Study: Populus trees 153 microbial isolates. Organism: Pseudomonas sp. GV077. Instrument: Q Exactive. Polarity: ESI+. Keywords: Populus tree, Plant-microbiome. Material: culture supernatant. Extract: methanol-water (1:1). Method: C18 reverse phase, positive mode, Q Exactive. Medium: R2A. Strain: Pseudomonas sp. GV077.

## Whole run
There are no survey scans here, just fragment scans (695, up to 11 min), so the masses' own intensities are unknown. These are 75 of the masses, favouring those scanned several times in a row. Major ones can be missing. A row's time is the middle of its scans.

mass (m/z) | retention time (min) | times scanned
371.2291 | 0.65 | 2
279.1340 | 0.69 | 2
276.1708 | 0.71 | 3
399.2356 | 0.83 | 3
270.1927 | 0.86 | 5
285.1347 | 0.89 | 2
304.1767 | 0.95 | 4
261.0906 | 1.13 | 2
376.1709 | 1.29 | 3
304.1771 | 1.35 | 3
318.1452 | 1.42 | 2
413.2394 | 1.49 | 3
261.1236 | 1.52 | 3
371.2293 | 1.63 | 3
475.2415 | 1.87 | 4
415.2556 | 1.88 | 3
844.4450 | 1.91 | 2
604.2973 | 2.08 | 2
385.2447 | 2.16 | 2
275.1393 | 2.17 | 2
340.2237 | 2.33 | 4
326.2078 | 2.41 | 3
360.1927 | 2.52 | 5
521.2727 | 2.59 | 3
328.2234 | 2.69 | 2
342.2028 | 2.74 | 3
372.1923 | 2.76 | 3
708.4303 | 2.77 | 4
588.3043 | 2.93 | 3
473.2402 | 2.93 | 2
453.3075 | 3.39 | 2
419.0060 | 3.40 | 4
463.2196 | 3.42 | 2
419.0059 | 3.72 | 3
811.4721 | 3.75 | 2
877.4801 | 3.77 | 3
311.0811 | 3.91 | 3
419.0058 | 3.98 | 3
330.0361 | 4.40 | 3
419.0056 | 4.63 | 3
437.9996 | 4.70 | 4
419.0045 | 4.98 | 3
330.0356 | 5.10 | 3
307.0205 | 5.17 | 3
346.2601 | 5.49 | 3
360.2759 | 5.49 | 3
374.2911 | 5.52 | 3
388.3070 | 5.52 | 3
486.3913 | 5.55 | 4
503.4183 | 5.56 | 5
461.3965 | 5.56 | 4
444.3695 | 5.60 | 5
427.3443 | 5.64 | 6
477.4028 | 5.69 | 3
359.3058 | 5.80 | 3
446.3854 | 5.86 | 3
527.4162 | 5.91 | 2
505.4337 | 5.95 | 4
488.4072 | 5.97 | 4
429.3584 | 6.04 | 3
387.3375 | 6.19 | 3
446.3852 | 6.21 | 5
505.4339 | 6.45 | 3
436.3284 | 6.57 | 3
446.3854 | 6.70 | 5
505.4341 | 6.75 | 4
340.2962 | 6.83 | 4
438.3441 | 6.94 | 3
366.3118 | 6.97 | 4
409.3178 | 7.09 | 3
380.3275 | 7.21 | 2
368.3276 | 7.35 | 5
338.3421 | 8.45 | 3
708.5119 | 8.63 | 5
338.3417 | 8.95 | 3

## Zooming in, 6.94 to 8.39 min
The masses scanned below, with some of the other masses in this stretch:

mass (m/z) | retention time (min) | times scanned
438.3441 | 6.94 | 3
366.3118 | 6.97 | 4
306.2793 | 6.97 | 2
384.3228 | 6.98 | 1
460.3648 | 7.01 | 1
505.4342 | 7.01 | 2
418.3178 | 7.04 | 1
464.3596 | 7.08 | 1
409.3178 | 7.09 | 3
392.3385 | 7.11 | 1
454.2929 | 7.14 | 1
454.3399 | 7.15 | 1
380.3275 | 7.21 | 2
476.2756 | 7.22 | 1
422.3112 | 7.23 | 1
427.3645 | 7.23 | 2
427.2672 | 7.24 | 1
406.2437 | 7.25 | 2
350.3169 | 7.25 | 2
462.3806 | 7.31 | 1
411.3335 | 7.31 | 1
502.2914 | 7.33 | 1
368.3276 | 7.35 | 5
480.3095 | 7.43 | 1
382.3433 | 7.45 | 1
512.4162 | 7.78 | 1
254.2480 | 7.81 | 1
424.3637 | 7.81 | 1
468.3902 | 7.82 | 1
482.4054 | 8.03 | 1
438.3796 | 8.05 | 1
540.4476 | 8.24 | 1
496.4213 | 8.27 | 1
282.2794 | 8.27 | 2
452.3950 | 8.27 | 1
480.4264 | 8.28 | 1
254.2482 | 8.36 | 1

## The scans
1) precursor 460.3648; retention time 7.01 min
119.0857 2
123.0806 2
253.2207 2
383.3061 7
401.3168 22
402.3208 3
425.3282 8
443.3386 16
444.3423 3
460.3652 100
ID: Tentative composition C26H46N5O2+. Confidence 0.69.
Fragment ions: 460.3652: C26H46N5O2+ (precursor) | 443.3386: C26H43N4O2+ (loss of NH3) | 425.3282: C26H41N4O+ (loss of H2O + NH3) | 401.3168: C25H41N2O2+ (loss of CH5N3) | 383.3061: C25H39N2O+ (loss of CH7N3O) | 123.0806: C8H11O+ | 119.0857: C9H11+

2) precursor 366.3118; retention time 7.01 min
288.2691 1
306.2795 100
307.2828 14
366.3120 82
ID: Likely formula C21H39N3O2 ([M+H]+, ion C21H40N3O2+). Confidence 0.87.
Fragment ions: 366.3120: C21H40N3O2+ (precursor) | 306.2795: C20H36NO+ (loss of CH4N2O)
Possible structures for C21H39N3O2 [M+H]+ (probability): C=C(CCC(C)C)C1CCC(C)(O)C2CCC(O)(CCNC(=N)N)C2C1 (in silico) (8%) | 2-[2-(carbamoylamino)ethenyl]octadec-9-enamide, CCCCCCCCC=CCCCCCCC(C=CNC(N)=O)C(N)=O (3%) | other (89%)

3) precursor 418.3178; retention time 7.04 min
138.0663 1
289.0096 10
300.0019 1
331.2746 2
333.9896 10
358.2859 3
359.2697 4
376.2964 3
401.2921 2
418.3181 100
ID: Tentative composition C23H40N5O2+. This ion alone may not settle the call.

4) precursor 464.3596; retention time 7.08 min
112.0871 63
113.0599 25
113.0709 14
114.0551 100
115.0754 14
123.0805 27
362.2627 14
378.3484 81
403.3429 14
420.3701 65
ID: Losses from the precursor: CO2 to 420.3701. Tentative formulas, best first: C25H46N5O3+, score 0.68. Top candidate: [M+H]+ of C25H45N5O3. Under C25H46N5O3+: peaks explained: 420.3701 C24H46N5O+, 403.3429 C24H43N4O+, 378.3484 C23H44N3O+, 123.0805 C8H11O+, 115.0754 C6H11O2+, 114.0551 C5H8NO2+, 113.0709 C5H9N2O+, 113.0599 C6H9O2+, 112.0871 C5H10N3+.

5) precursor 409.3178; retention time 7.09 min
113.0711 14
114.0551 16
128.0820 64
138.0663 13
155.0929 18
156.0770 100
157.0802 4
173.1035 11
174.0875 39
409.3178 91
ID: Tentative formulas, best first: C22H41N4O3+, score 0.89. Top candidate: [M+H]+ of C22H40N4O3. Under C22H41N4O3+: fragment formulas: 174.0875 C6H12N3O3+, 173.1035 C6H13N4O2+, 156.0770 C6H10N3O2+, 155.0929 C6H11N4O+, 138.0663 C6H8N3O+, 128.0820 C5H10N3O+, 114.0551 C5H8NO2+, 113.0711 C5H9N2O+.

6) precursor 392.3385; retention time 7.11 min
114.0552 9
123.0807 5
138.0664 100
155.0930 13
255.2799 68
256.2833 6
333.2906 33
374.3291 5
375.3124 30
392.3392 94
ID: Ion formula C22H42N5O+; adduct and structure open. Confidence 0.94.
Fragment ions: 392.3392: C22H42N5O+ (precursor) | 375.3124: C22H39N4O+ (loss of NH3) | 374.3291: C22H40N5+ (loss of H2O) | 333.2906: C21H37N2O+ (loss of CH5N3) | 255.2799: C16H35N2+ (loss of C6H7N3O) | 155.0930: C6H11N4O+ | 138.0664: C6H8N3O+ | 123.0807: C8H11O+

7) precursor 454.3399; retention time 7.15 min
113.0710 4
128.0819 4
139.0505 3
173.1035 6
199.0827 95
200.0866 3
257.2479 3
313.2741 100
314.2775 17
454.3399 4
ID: By mass alone: 173.1035 C6H13N4O2+. Tentative formulas, best first: C23H44N5O4+, score 0.10.

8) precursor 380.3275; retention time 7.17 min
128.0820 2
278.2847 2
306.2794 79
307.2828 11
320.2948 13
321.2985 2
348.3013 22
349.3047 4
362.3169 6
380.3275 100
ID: Likely formula C22H41N3O2 ([M+H]+, ion C22H42N3O2+). Confidence 0.76.
Fragment ions: 380.3275: C22H42N3O2+ (precursor) | 362.3169: C22H40N3O+ (loss of H2O) | 348.3013: C21H38N3O+ (loss of CH4O) | 320.2948: C21H38NO+ (loss of CH4N2O) | 306.2794: C20H36NO+ (loss of C2H6N2O)

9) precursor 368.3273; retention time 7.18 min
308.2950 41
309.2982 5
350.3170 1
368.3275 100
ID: Tentative composition C21H42N3O2+. A better scan would help confirm this. Confidence 0.88.
Fragment ions: 368.3275: C21H42N3O2+ (precursor) | 308.2950: C20H38NO+ (loss of CH4N2O)

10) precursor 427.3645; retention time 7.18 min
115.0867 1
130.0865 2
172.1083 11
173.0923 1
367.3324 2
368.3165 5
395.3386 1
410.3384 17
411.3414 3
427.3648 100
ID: Likely CCCCCCCCCCCCCCCC(=O)NC(CCCN=C(N)N)C(=O)OC or a close isomer (C23H46N4O3, [M+H]+). Confidence 0.74. Likely class: Carboxylic acids and derivatives.
Fragment ions: 427.3648: C23H47N4O3+ (precursor) | 410.3384: C23H44N3O3+ (loss of NH3) | 395.3386: C22H43N4O2+ (loss of CH4O) | 368.3165: C22H42NO3+ (loss of CH5N3) | 367.3324: C22H43N2O2+ (loss of CH4N2O) | 173.0923: C7H13N2O3+ | 172.1083: C7H14N3O2+ | 130.0865: C6H12NO2+ | 115.0867: C5H11N2O+

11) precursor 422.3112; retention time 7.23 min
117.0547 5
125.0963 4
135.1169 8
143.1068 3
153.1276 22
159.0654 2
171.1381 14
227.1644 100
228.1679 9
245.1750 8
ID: Tentative composition C21H44NO7+.
Fragment ions: 245.1750: C13H25O4+ (loss of C8H19NO3) | 227.1644: C13H23O3+ | 171.1381: C10H19O2+ | 153.1276: C10H17O+ | 135.1169: C10H15+ | 125.0963: C8H13O+ | 117.0547: C5H9O3+

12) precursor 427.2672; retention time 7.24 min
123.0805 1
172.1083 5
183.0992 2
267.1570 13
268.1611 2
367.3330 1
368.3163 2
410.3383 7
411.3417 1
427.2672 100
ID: Tentative composition C21H40NaO7+. A better scan would help confirm this.

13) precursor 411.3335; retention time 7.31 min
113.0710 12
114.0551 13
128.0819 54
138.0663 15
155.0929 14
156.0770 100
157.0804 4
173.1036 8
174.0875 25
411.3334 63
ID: Tentative composition C22H43N4O3+. Confidence 0.53.
Fragment ions: 411.3334: C22H43N4O3+ (precursor) | 174.0875: C6H12N3O3+ | 173.1036: C6H13N4O2+ | 156.0770: C6H10N3O2+ | 155.0929: C6H11N4O+ | 138.0663: C6H8N3O+ | 128.0819: C5H10N3O+ | 114.0551: C5H8NO2+ | 113.0710: C5H9N2O+

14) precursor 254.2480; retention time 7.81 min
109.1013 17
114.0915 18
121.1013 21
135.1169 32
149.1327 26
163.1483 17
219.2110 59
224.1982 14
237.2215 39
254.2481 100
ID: Ion formula C16H32NO+; adduct and structure open. Confidence 1.00.
Fragment ions: 254.2481: C16H32NO+ (precursor) | 237.2215: C16H29O+ (loss of NH3) | 219.2110: C16H27+ (loss of H2O + NH3) | 135.1169: C10H15+ | 121.1013: C9H13+ | 114.0915: C6H12NO+ (loss of C10H20) | 109.1013: C8H13+ (loss of C8H19NO)

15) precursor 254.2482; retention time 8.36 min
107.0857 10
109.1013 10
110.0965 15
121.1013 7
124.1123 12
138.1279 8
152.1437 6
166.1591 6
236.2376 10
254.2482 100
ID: Ion formula C16H32NO+; adduct and structure open. Confidence 0.99.
Fragment ions: 254.2482: C16H32NO+ (precursor) | 236.2376: C16H30N+ (loss of H2O) | 166.1591: C11H20N+ (loss of C5H12O) | 152.1437: C10H18N+ (loss of C6H14O) | 138.1279: C9H16N+ (loss of C7H16O) | 124.1123: C8H14N+ (loss of C8H18O) | 121.1013: C9H13+ | 110.0965: C7H12N+ (loss of C9H20O) | 109.1013: C8H13+ (loss of C8H19NO) | 107.0857: C8H11+

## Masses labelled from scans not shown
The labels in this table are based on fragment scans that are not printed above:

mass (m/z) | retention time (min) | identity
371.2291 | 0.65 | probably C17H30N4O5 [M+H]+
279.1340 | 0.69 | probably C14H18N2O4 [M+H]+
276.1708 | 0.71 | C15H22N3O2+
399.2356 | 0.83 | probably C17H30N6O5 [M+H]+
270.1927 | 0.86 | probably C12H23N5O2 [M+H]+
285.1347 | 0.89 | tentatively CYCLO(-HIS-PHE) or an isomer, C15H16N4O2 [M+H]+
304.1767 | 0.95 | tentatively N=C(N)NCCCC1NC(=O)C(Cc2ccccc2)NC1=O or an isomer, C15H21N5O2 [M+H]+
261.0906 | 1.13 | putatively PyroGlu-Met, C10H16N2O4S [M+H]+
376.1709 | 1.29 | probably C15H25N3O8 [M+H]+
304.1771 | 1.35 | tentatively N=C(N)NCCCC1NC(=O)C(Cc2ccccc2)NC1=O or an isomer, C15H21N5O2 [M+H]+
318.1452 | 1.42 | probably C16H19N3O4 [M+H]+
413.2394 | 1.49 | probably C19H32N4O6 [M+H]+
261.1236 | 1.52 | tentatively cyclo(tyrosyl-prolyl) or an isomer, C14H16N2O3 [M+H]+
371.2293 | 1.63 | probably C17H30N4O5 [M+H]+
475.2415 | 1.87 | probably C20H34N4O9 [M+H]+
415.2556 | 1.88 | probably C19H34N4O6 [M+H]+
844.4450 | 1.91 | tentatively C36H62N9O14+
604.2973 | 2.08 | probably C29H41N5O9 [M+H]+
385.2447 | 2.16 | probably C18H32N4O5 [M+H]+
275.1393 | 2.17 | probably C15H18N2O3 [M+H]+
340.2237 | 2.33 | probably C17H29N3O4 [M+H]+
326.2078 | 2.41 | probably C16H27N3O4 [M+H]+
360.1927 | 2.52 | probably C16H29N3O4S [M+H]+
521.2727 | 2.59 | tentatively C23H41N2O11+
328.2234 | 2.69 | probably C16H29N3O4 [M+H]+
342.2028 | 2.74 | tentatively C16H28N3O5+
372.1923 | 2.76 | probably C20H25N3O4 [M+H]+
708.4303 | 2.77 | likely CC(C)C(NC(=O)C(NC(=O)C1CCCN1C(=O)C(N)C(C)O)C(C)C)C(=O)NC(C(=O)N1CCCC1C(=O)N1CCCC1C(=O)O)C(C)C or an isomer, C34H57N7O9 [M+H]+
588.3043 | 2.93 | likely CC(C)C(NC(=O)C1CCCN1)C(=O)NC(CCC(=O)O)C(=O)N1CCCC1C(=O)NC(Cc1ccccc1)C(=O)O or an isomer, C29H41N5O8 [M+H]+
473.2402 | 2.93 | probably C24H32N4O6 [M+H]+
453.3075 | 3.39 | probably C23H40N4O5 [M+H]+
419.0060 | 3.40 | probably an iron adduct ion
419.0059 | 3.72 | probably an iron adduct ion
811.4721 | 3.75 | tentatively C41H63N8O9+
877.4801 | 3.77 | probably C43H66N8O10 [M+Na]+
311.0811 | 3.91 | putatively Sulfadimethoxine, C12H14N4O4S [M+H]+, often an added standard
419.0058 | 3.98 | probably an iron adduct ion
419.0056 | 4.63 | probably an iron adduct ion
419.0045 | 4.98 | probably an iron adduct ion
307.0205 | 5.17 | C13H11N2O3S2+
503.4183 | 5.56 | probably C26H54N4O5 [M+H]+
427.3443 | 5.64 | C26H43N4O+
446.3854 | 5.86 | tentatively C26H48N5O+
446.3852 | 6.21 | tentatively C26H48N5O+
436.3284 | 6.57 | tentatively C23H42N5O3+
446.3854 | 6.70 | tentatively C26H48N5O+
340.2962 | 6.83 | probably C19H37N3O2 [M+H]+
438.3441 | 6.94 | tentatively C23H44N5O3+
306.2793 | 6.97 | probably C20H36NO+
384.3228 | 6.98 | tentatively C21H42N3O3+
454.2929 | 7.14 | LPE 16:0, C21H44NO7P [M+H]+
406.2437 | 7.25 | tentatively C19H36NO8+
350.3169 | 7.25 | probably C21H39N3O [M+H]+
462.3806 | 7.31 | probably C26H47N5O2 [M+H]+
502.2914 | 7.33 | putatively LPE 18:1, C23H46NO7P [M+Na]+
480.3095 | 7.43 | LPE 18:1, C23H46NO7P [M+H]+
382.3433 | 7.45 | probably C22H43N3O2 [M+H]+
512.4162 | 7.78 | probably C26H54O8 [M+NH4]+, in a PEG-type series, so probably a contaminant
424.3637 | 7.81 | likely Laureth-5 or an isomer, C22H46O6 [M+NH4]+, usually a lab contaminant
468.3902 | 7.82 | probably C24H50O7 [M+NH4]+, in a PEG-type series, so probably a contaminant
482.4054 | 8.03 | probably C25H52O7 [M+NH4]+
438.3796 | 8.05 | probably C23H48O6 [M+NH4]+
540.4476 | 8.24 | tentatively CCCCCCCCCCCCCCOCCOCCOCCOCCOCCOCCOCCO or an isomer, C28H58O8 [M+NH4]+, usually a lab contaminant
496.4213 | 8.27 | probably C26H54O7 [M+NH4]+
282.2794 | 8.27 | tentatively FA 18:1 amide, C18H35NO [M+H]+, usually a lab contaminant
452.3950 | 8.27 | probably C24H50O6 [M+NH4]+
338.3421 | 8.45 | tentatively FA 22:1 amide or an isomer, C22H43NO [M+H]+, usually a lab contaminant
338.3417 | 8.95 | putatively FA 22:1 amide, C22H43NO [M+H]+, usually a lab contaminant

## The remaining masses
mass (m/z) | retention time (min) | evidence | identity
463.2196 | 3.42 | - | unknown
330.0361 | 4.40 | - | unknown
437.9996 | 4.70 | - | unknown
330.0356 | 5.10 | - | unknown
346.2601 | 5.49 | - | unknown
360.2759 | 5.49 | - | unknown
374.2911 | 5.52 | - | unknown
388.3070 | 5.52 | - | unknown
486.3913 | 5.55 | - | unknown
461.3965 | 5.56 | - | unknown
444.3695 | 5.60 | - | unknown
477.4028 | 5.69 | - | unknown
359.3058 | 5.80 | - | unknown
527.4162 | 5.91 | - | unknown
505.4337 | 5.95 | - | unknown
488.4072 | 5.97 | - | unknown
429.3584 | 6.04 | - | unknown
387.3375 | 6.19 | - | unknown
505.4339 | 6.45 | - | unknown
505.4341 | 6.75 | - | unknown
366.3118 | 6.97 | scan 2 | probably C21H39N3O2 [M+H]+
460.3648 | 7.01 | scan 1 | tentatively C26H46N5O2+
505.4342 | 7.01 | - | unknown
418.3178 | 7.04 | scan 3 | tentatively C23H40N5O2+
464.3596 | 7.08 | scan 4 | unknown
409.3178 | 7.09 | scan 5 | unknown
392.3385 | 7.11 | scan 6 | C22H42N5O+
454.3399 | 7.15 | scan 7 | unknown
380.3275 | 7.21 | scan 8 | probably C22H41N3O2 [M+H]+
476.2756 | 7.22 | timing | probably [M+Na]+ of the molecule that gives 454.2929 (LPE 16:0)
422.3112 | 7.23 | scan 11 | tentatively C21H44NO7+
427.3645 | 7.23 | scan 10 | likely CCCCCCCCCCCCCCCC(=O)NC(CCCN=C(N)N)C(=O)OC or an isomer, C23H46N4O3 [M+H]+
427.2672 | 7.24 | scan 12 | tentatively C21H40NaO7+
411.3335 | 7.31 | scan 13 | tentatively C22H43N4O3+
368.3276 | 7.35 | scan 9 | tentatively C21H42N3O2+
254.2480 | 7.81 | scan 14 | C16H32NO+
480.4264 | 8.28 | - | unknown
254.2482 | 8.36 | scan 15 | C16H32NO+
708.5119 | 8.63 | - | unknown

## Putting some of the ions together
- At 7.14 min, 2 masses probably come from one molecule, LPE 16:0 (C21H44NO7P): 454.2929 [M+H]+ and 476.2756 [M+Na]+.